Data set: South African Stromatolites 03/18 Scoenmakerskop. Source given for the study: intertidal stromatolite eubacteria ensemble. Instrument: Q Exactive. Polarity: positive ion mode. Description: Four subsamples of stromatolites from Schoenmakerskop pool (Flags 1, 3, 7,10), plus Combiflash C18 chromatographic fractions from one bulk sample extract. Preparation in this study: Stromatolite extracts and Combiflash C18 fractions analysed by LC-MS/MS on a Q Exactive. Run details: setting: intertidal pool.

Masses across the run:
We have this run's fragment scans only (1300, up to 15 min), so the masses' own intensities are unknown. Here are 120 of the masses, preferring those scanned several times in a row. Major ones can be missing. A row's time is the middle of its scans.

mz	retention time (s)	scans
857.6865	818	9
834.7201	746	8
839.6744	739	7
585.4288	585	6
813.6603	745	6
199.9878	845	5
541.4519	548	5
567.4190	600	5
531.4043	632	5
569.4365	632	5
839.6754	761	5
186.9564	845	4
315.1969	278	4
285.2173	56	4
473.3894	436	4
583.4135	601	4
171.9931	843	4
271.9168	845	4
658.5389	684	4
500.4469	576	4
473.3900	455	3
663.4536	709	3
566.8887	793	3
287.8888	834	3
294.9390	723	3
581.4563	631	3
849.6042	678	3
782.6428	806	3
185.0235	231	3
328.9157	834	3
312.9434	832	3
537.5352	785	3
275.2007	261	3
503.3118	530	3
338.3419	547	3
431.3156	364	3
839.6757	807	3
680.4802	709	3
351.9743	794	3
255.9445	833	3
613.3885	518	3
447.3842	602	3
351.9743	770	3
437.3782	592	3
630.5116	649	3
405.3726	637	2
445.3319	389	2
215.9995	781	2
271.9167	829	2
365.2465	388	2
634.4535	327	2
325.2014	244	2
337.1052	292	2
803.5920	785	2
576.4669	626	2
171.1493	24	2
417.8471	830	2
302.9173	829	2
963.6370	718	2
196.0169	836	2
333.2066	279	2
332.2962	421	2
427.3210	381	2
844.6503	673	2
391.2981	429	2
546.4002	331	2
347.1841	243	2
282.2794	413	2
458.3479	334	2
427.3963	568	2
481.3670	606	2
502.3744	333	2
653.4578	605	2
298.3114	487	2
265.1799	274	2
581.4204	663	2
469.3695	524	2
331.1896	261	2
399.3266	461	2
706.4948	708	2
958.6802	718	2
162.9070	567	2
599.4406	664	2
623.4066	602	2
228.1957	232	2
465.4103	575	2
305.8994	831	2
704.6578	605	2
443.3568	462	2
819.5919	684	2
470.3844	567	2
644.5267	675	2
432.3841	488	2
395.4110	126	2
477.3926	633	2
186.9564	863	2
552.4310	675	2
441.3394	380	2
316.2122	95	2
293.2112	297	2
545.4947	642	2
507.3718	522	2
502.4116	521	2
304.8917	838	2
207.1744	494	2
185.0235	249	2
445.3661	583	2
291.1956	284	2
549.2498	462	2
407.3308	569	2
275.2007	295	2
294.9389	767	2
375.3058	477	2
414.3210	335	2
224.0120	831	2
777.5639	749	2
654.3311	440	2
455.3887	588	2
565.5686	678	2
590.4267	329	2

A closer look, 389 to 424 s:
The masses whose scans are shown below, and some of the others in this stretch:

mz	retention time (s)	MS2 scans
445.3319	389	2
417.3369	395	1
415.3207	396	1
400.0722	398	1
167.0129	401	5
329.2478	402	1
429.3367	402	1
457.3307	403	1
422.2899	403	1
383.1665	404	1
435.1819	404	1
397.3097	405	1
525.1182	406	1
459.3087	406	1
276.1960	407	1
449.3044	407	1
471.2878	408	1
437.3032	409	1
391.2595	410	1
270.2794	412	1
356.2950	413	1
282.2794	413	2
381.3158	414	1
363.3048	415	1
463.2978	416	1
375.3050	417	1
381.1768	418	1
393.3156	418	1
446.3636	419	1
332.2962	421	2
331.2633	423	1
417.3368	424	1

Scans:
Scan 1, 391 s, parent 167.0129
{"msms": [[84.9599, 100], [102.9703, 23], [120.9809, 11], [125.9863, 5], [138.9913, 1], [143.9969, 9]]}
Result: Reads as inorganic or metal-containing ion. Estimated probability 0.80.

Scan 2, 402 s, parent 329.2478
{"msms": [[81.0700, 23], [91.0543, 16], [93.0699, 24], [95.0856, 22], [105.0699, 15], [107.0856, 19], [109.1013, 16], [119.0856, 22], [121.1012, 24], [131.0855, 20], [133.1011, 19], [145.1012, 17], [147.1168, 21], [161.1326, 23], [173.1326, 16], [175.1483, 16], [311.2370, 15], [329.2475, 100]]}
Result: The ion is C22H33O2+. Estimated probability 1.00. Class: Fatty Acyls.
Peak formulas, by exact mass:
  m/z 81.0700 C6H9+
  m/z 91.0543 C7H7+
  m/z 93.0699 C7H9+
  m/z 95.0856 C7H11+
  m/z 105.0699 C8H9+
  m/z 107.0856 C8H11+
  m/z 109.1013 C8H13+
  m/z 119.0856 C9H11+
  m/z 121.1012 C9H13+
  m/z 131.0855 C10H11+
  m/z 133.1011 C10H13+
  m/z 145.1012 C11H13+
  m/z 147.1168 C11H15+
  m/z 161.1326 C12H17+
  m/z 173.1326 C13H17+
  m/z 175.1483 C13H19+
  m/z 311.2370 C22H31O+
  m/z 329.2475 C22H33O2+ (precursor)

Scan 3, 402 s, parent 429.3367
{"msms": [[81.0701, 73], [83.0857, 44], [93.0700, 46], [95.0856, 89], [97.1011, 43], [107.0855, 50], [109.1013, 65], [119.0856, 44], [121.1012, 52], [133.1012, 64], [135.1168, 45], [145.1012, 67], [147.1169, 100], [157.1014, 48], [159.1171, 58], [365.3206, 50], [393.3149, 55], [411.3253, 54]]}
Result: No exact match. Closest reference: cholestan-6-oxo-3,5-diol (LMST01010126), CC(C)CCCC(C)C1CCC2C3CC(=O)C4(O)CC(O)CCC4(C)C3CCC12C ([M+H-H2O]+ 401.3414), shifted by +27.9949 (+CO). That gives C28H45O3+. The formula is firmer than the structure.
Peak formulas, by exact mass:
  m/z 81.0701 C6H9+
  m/z 83.0857 C6H11+
  m/z 93.0700 C7H9+
  m/z 95.0856 C7H11+
  m/z 97.1011 C7H13+
  m/z 107.0855 C8H11+
  m/z 109.1013 C8H13+
  m/z 119.0856 C9H11+
  m/z 121.1012 C9H13+
  m/z 133.1012 C10H13+
  m/z 135.1168 C10H15+
  m/z 145.1012 C11H13+
  m/z 147.1169 C11H15+
  m/z 157.1014 C12H13+
  m/z 159.1171 C12H15+
  m/z 365.3206 C27H41+
  m/z 393.3149 C28H41O+
  m/z 411.3253 C28H43O2+

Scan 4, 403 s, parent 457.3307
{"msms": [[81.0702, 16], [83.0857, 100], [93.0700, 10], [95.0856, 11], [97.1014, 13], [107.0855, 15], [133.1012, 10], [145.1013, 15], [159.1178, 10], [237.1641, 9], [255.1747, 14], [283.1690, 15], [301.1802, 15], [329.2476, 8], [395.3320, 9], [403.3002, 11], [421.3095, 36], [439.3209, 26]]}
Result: The ion is C29H45O4+. Estimated probability 0.97.
Peak formulas, by exact mass:
  m/z 81.0702 C6H9+
  m/z 83.0857 C6H11+
  m/z 93.0700 C7H9+
  m/z 95.0856 C7H11+
  m/z 97.1014 C7H13+
  m/z 107.0855 C8H11+
  m/z 133.1012 C10H13+
  m/z 145.1013 C11H13+
  m/z 159.1178 C12H15+
  m/z 237.1641 C18H21+
  m/z 255.1747 C18H23O+
  m/z 283.1690 C19H23O2+
  m/z 301.1802 C19H25O3+
  m/z 329.2476 C22H33O2+
  m/z 395.3320 C28H43O+
  m/z 403.3002 C29H39O+
  m/z 421.3095 C29H41O2+
  m/z 439.3209 C29H43O3+

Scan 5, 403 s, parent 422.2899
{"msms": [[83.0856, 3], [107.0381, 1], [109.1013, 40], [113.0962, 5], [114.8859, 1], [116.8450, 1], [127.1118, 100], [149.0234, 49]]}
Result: Best ion formula, uncertain: C24H40NO5+. Estimated probability 0.86.
Peak formulas, by exact mass:
  m/z 109.1013 C8H13+
  m/z 113.0962 C7H13O+
  m/z 127.1118 C8H15O+
  m/z 149.0234 C8H5O3+

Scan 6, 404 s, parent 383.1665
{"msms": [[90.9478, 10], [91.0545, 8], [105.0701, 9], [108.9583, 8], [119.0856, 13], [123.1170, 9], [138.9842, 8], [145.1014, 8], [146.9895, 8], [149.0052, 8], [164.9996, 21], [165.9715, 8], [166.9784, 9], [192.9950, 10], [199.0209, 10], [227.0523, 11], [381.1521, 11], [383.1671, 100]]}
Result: Reads as iron adduct ion (FeC14H35N2O4S+). Estimated probability 0.58.

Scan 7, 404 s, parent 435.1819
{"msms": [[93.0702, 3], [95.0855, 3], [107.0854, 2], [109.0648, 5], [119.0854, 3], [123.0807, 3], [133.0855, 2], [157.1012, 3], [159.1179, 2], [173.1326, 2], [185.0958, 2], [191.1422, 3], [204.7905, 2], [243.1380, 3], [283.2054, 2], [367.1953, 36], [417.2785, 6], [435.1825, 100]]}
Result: Low-mass fragments fit 173.1326 C13H17+, 157.1012 C12H13+, 123.0807 C8H11O+, 119.0854 C9H11+, 107.0854 C8H11+, 95.0855 C7H11+, 93.0702 C7H9+.

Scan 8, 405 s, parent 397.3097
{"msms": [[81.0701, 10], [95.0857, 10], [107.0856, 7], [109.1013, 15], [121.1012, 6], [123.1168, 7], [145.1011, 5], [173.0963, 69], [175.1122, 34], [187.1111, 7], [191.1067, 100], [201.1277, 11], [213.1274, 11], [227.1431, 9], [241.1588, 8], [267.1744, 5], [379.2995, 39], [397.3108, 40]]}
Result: Ion C27H41O2+, likely [M+H]+ of C27H40O2; structure open. Estimated probability 0.84.
Ranked candidates for C27H40O2 [M+H]+:
  0.13 CC(C)=CCCC(C)C1CCC2C3=C(CCC21C)C1(C)CCC(O)CC1=CC3=O (in silico)
  0.87 none of these
Peak formulas, by exact mass:
  m/z 81.0701 C6H9+
  m/z 95.0857 C7H11+
  m/z 107.0856 C8H11+
  m/z 109.1013 C8H13+
  m/z 121.1012 C9H13+
  m/z 123.1168 C9H15+
  m/z 145.1011 C11H13+
  m/z 173.0963 C12H13O+
  m/z 175.1122 C12H15O+
  m/z 187.1111 C13H15O+
  m/z 191.1067 C12H15O2+
  m/z 201.1277 C14H17O+
  m/z 213.1274 C15H17O+
  m/z 227.1431 C16H19O+
  m/z 241.1588 C17H21O+
  m/z 267.1744 C19H23O+
  m/z 379.2995 C27H39O+
  m/z 397.3108 C27H41O2+ (precursor)

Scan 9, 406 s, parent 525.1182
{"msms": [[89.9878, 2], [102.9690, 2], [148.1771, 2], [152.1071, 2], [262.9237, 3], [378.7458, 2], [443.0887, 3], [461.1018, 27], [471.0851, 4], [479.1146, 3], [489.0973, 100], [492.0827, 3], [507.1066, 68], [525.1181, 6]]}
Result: Ion C30H21O9+, likely [M+H]+ of C30H20O9; structure open. Estimated probability 0.90. Class: Anthracenes.
Peak formulas, by exact mass:
  m/z 461.1018 C29H17O6+
  m/z 489.0973 C30H17O7+
  m/z 507.1066 C30H19O8+
  m/z 525.1181 C30H21O9+ (precursor)

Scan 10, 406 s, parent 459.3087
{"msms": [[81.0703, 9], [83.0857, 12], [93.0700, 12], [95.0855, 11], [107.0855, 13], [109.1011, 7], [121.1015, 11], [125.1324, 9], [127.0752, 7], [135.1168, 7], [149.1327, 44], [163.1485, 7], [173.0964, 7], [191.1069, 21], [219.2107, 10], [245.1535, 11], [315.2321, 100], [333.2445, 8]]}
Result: Tentatively Chaxine B, CC(C)C(C)C=CC(C)C1CCC2C(=CC(=O)OC3(C)CCC(O)CC3=O)C(=O)CCC21C or a related isomer (C28H42O5, [M+H]+). Estimated probability 0.50.
Ranked candidates for C28H42O5 [M+H]+:
  0.41 Chaxine B, CC(C)C(C)C=CC(C)C1CCC2C(=CC(=O)OC3(C)CCC(O)CC3=O)C(=O)CCC21C
  0.16 CC(C)C(C)C=CC(C)C1CCC2C(=CC(=O)OC3CCC(C)(O)C(=O)C3)C(=O)CCC21C
  0.43 none of these
Peak formulas, by exact mass:
  m/z 81.0703 C6H9+
  m/z 83.0857 C6H11+
  m/z 93.0700 C7H9+
  m/z 95.0855 C7H11+
  m/z 107.0855 C8H11+
  m/z 109.1011 C8H13+
  m/z 121.1015 C9H13+
  m/z 125.1324 C9H17+
  m/z 127.0752 C7H11O2+
  m/z 135.1168 C10H15+
  m/z 149.1327 C11H17+
  m/z 163.1485 C12H19+
  m/z 173.0964 C12H13O+
  m/z 191.1069 C12H15O2+
  m/z 219.2107 C16H27+
  m/z 245.1535 C16H21O2+
  m/z 315.2321 C21H31O2+

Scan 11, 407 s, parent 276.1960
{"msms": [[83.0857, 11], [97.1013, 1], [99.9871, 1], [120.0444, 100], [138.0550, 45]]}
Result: Tentatively Menthyl anthranilate, CC1CCC(C(C)C)C(OC(=O)c2ccccc2N)C1 (C17H25NO2, [M+H]+). Estimated probability 0.69. Class: Prenol lipids.
Ranked candidates for C17H25NO2 [M+H]+:
  0.69 Menthyl anthranilate, CC1CCC(C(C)C)C(OC(=O)c2ccccc2N)C1
  0.15 Citronellyl anthranilate, CC(C)=CCCC(C)CCOC(=O)c1ccccc1N
  0.16 none of these
Peak formulas, by exact mass:
  m/z 83.0857 C6H11+
  m/z 120.0444 C7H6NO+
  m/z 138.0550 C7H8NO2+

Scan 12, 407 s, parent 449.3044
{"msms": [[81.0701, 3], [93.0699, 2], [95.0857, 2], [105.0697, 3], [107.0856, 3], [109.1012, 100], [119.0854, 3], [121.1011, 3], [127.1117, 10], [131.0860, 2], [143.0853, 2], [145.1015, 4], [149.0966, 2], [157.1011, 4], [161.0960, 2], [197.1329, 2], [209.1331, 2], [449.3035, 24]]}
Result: Candidate ion formulas, none certain: C30H41O3+, score 0.76. If C30H41O3+: assigned ions: 127.1117 C8H15O+, 109.1012 C8H13+.

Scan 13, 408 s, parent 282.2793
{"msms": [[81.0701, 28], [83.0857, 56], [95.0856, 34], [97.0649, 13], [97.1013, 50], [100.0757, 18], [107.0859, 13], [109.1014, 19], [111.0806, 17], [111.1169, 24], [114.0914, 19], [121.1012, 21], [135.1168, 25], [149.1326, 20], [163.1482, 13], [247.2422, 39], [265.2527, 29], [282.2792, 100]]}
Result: Tentatively the lipid FA 18:1 amide (C18H35NO, [M+H]+). Estimated probability 0.52.
Peak formulas, by exact mass:
  m/z 81.0701 C6H9+
  m/z 83.0857 C6H11+
  m/z 95.0856 C7H11+
  m/z 97.0649 C6H9O+
  m/z 97.1013 C7H13+
  m/z 100.0757 C5H10NO+
  m/z 107.0859 C8H11+
  m/z 109.1014 C8H13+
  m/z 111.0806 C7H11O+
  m/z 111.1169 C8H15+
  m/z 114.0914 C6H12NO+
  m/z 121.1012 C9H13+
  m/z 135.1168 C10H15+
  m/z 149.1326 C11H17+
  m/z 247.2422 C18H31+
  m/z 265.2527 C18H33O+
  m/z 282.2792 C18H36NO+ (precursor)

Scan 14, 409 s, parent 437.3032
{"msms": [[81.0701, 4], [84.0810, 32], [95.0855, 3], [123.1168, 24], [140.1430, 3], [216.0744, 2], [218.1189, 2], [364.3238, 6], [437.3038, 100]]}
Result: Candidate ion formulas, none certain: C24H41N2O5+, score 0.09. Low-mass fragments fit 140.1430 C9H18N+, 123.1168 C9H15+, 95.0855 C7H11+, 84.0810 C5H10N+, 81.0701 C6H9+. Commonly read as 84.0810 (lysine or pipecolate immonium), though other structures fit.

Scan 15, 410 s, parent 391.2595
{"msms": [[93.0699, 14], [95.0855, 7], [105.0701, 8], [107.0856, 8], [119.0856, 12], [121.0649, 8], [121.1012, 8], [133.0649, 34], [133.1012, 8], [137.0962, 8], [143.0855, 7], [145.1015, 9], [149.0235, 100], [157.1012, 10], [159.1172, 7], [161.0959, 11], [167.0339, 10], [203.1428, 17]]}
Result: Low-mass fragments fit 159.1172 C12H15+, 157.1012 C12H13+, 145.1015 C11H13+, 143.0855 C11H11+, 137.0962 C9H13O+, 133.1012 C10H13+, 121.1012 C9H13+, 121.0649 C8H9O+, 119.0856 C9H11+, 107.0856 C8H11+, 105.0701 C8H9+, 95.0855 C7H11+, 93.0699 C7H9+.

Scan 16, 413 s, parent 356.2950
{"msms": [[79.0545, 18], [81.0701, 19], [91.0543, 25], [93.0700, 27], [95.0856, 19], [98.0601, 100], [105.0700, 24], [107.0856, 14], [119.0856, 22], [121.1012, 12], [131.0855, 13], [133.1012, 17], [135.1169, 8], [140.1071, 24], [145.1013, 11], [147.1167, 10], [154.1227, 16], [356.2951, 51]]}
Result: Tentatively the lipid FA 20:5 amide of pyrrolidine (C24H37NO, [M+H]+). Estimated probability 0.73.
Peak formulas, by exact mass:
  m/z 79.0545 C6H7+
  m/z 81.0701 C6H9+
  m/z 91.0543 C7H7+
  m/z 93.0700 C7H9+
  m/z 95.0856 C7H11+
  m/z 98.0601 C5H8NO+
  m/z 105.0700 C8H9+
  m/z 107.0856 C8H11+
  m/z 119.0856 C9H11+
  m/z 121.1012 C9H13+
  m/z 131.0855 C10H11+
  m/z 133.1012 C10H13+
  m/z 135.1169 C10H15+
  m/z 140.1071 C8H14NO+
  m/z 145.1013 C11H13+
  m/z 147.1167 C11H15+
  m/z 154.1227 C9H16NO+
  m/z 356.2951 C24H38NO+ (precursor)

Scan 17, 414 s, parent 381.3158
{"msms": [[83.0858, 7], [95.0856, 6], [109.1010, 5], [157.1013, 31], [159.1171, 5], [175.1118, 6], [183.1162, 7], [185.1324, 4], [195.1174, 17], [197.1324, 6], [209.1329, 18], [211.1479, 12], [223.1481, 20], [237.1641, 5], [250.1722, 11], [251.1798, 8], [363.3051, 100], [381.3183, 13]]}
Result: The ion is C27H41O+. Estimated probability 0.99.
Peak formulas, by exact mass:
  m/z 83.0858 C6H11+
  m/z 95.0856 C7H11+
  m/z 109.1010 C8H13+
  m/z 157.1013 C12H13+
  m/z 159.1171 C12H15+
  m/z 175.1118 C12H15O+
  m/z 183.1162 C14H15+
  m/z 185.1324 C14H17+
  m/z 195.1174 C15H15+
  m/z 197.1324 C15H17+
  m/z 209.1329 C16H17+
  m/z 211.1479 C16H19+
  m/z 223.1481 C17H19+
  m/z 237.1641 C18H21+
  m/z 250.1722 C19H22+•
  m/z 251.1798 C19H23+
  m/z 363.3051 C27H39+
  m/z 381.3183 C27H41O+ (precursor)

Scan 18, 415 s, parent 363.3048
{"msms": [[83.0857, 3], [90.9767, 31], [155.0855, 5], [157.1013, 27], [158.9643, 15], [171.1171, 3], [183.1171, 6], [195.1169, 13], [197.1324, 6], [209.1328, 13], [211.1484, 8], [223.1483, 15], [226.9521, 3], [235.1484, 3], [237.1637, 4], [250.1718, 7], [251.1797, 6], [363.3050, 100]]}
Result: Best ion formula, uncertain: C27H39+. Estimated probability 0.74.
Peak formulas, by exact mass:
  m/z 83.0857 C6H11+
  m/z 155.0855 C12H11+
  m/z 157.1013 C12H13+
  m/z 171.1171 C13H15+
  m/z 183.1171 C14H15+
  m/z 195.1169 C15H15+
  m/z 197.1324 C15H17+
  m/z 209.1328 C16H17+
  m/z 211.1484 C16H19+
  m/z 223.1483 C17H19+
  m/z 235.1484 C18H19+
  m/z 237.1637 C18H21+
  m/z 250.1718 C19H22+•
  m/z 251.1797 C19H23+
  m/z 363.3050 C27H39+ (precursor)

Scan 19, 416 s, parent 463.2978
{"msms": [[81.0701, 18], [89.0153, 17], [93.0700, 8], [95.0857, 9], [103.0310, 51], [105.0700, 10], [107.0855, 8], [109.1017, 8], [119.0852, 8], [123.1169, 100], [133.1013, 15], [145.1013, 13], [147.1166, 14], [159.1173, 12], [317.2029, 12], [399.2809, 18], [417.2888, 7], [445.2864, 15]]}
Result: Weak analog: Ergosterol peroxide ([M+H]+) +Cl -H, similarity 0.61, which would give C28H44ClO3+. Candidate ion formulas, none certain: C27H44O4P+, score 0.49. Mass differences fit H2O to 445.2864, CH2O2 + H2O to 399.2809. Low-mass fragments fit 159.1173 C12H15+, 147.1166 C11H15+, 145.1013 C11H13+, 133.1013 C10H13+, 123.1169 C9H15+, 119.0852 C9H11+, 109.1017 C8H13+, 107.0855 C8H11+, 105.0700 C8H9+, 95.0857 C7H11+, 93.0700 C7H9+, 81.0701 C6H9+.

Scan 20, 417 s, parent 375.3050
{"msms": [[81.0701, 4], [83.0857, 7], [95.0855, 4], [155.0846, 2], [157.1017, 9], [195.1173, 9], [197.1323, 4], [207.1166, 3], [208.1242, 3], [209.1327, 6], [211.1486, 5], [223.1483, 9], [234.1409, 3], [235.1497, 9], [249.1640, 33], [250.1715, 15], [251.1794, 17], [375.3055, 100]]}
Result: The ion is C28H39+. Estimated probability 0.95.
Peak formulas, by exact mass:
  m/z 81.0701 C6H9+
  m/z 83.0857 C6H11+
  m/z 95.0855 C7H11+
  m/z 157.1017 C12H13+
  m/z 195.1173 C15H15+
  m/z 197.1323 C15H17+
  m/z 207.1166 C16H15+
  m/z 209.1327 C16H17+
  m/z 211.1486 C16H19+
  m/z 223.1483 C17H19+
  m/z 234.1409 C18H18+•
  m/z 249.1640 C19H21+
  m/z 250.1715 C19H22+•
  m/z 251.1794 C19H23+
  m/z 375.3055 C28H39+ (precursor)

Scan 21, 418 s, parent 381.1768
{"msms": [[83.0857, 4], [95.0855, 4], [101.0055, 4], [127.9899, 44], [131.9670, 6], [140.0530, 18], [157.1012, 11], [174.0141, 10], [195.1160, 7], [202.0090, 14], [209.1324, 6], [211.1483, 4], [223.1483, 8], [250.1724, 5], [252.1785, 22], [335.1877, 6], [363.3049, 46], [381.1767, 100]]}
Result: Low-mass fragments fit 157.1012 C12H13+, 95.0855 C7H11+, 83.0857 C6H11+.

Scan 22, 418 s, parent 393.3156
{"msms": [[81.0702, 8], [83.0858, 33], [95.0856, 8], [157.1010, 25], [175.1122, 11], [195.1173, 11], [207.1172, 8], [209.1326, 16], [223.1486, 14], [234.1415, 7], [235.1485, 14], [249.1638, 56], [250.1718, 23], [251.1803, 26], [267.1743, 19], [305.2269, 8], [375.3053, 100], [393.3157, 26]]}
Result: The ion is C28H41O+. Estimated probability 0.99.
Peak formulas, by exact mass:
  m/z 81.0702 C6H9+
  m/z 83.0858 C6H11+
  m/z 95.0856 C7H11+
  m/z 157.1010 C12H13+
  m/z 175.1122 C12H15O+
  m/z 195.1173 C15H15+
  m/z 207.1172 C16H15+
  m/z 209.1326 C16H17+
  m/z 223.1486 C17H19+
  m/z 235.1485 C18H19+
  m/z 249.1638 C19H21+
  m/z 250.1718 C19H22+•
  m/z 251.1803 C19H23+
  m/z 267.1743 C19H23O+
  m/z 305.2269 C23H29+
  m/z 375.3053 C28H39+
  m/z 393.3157 C28H41O+ (precursor)

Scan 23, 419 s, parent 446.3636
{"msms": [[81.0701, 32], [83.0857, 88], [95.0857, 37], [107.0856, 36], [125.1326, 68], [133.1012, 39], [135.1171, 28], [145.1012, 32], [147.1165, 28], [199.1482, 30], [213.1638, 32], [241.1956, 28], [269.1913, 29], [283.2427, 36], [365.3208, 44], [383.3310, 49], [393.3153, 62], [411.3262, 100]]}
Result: Ion C28H48NO3+, likely [M+NH4]+ of C28H44O3; structure open. Estimated probability 0.94.
Peak formulas, by exact mass:
  m/z 81.0701 C6H9+
  m/z 83.0857 C6H11+
  m/z 95.0857 C7H11+
  m/z 107.0856 C8H11+
  m/z 125.1326 C9H17+
  m/z 133.1012 C10H13+
  m/z 135.1171 C10H15+
  m/z 145.1012 C11H13+
  m/z 147.1165 C11H15+
  m/z 199.1482 C15H19+
  m/z 213.1638 C16H21+
  m/z 241.1956 C18H25+
  m/z 283.2427 C21H31+
  m/z 365.3208 C27H41+
  m/z 383.3310 C27H43O+
  m/z 393.3153 C28H41O+
  m/z 411.3262 C28H43O2+

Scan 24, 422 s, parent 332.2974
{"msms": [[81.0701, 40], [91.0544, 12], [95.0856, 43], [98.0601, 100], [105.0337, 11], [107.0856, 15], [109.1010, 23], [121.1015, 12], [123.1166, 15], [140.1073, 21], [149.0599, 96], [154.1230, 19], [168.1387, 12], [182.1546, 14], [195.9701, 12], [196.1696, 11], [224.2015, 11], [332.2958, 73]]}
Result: Tentatively the lipid FA 18:3 amide of pyrrolidine (C22H37NO, [M+H]+). Estimated probability 0.62.
Peak formulas, by exact mass:
  m/z 81.0701 C6H9+
  m/z 91.0544 C7H7+
  m/z 95.0856 C7H11+
  m/z 98.0601 C5H8NO+
  m/z 105.0337 C7H5O+
  m/z 107.0856 C8H11+
  m/z 109.1010 C8H13+
  m/z 121.1015 C9H13+
  m/z 123.1166 C9H15+
  m/z 140.1073 C8H14NO+
  m/z 154.1230 C9H16NO+
  m/z 168.1387 C10H18NO+
  m/z 182.1546 C11H20NO+
  m/z 196.1696 C12H22NO+
  m/z 224.2015 C14H26NO+
  m/z 332.2958 C22H38NO+ (precursor)

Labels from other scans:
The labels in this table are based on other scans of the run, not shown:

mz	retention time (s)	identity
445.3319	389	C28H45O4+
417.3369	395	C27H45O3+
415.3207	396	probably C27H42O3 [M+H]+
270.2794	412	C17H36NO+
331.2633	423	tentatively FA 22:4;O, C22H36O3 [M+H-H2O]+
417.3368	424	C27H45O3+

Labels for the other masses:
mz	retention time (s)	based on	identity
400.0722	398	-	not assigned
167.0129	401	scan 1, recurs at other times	probably an inorganic or metal-containing ion (perhaps background, or a peak's tail)
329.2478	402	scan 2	C22H33O2+
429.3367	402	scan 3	C28H45O3+
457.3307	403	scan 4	C29H45O4+
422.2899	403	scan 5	tentatively C24H40NO5+
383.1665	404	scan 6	probably an iron adduct ion
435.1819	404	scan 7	not assigned
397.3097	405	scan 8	probably C27H40O2 [M+H]+
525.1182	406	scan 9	probably C30H20O9 [M+H]+
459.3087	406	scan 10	tentatively Chaxine B or an isomer, C28H42O5 [M+H]+
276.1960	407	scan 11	tentatively Menthyl anthranilate, C17H25NO2 [M+H]+
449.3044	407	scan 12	not assigned
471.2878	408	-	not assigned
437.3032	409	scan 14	not assigned
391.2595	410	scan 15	not assigned
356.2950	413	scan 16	tentatively FA 20:5 amide of pyrrolidine, C24H37NO [M+H]+
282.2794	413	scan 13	tentatively FA 18:1 amide, C18H35NO [M+H]+, usually a lab contaminant
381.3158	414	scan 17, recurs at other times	C27H41O+ (perhaps background, or a peak's tail)
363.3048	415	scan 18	tentatively C27H39+
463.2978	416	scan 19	not assigned
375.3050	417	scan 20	C28H39+
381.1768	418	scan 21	not assigned
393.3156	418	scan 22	C28H41O+
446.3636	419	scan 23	probably C28H44O3 [M+NH4]+
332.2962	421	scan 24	tentatively FA 18:3 amide of pyrrolidine, C22H37NO [M+H]+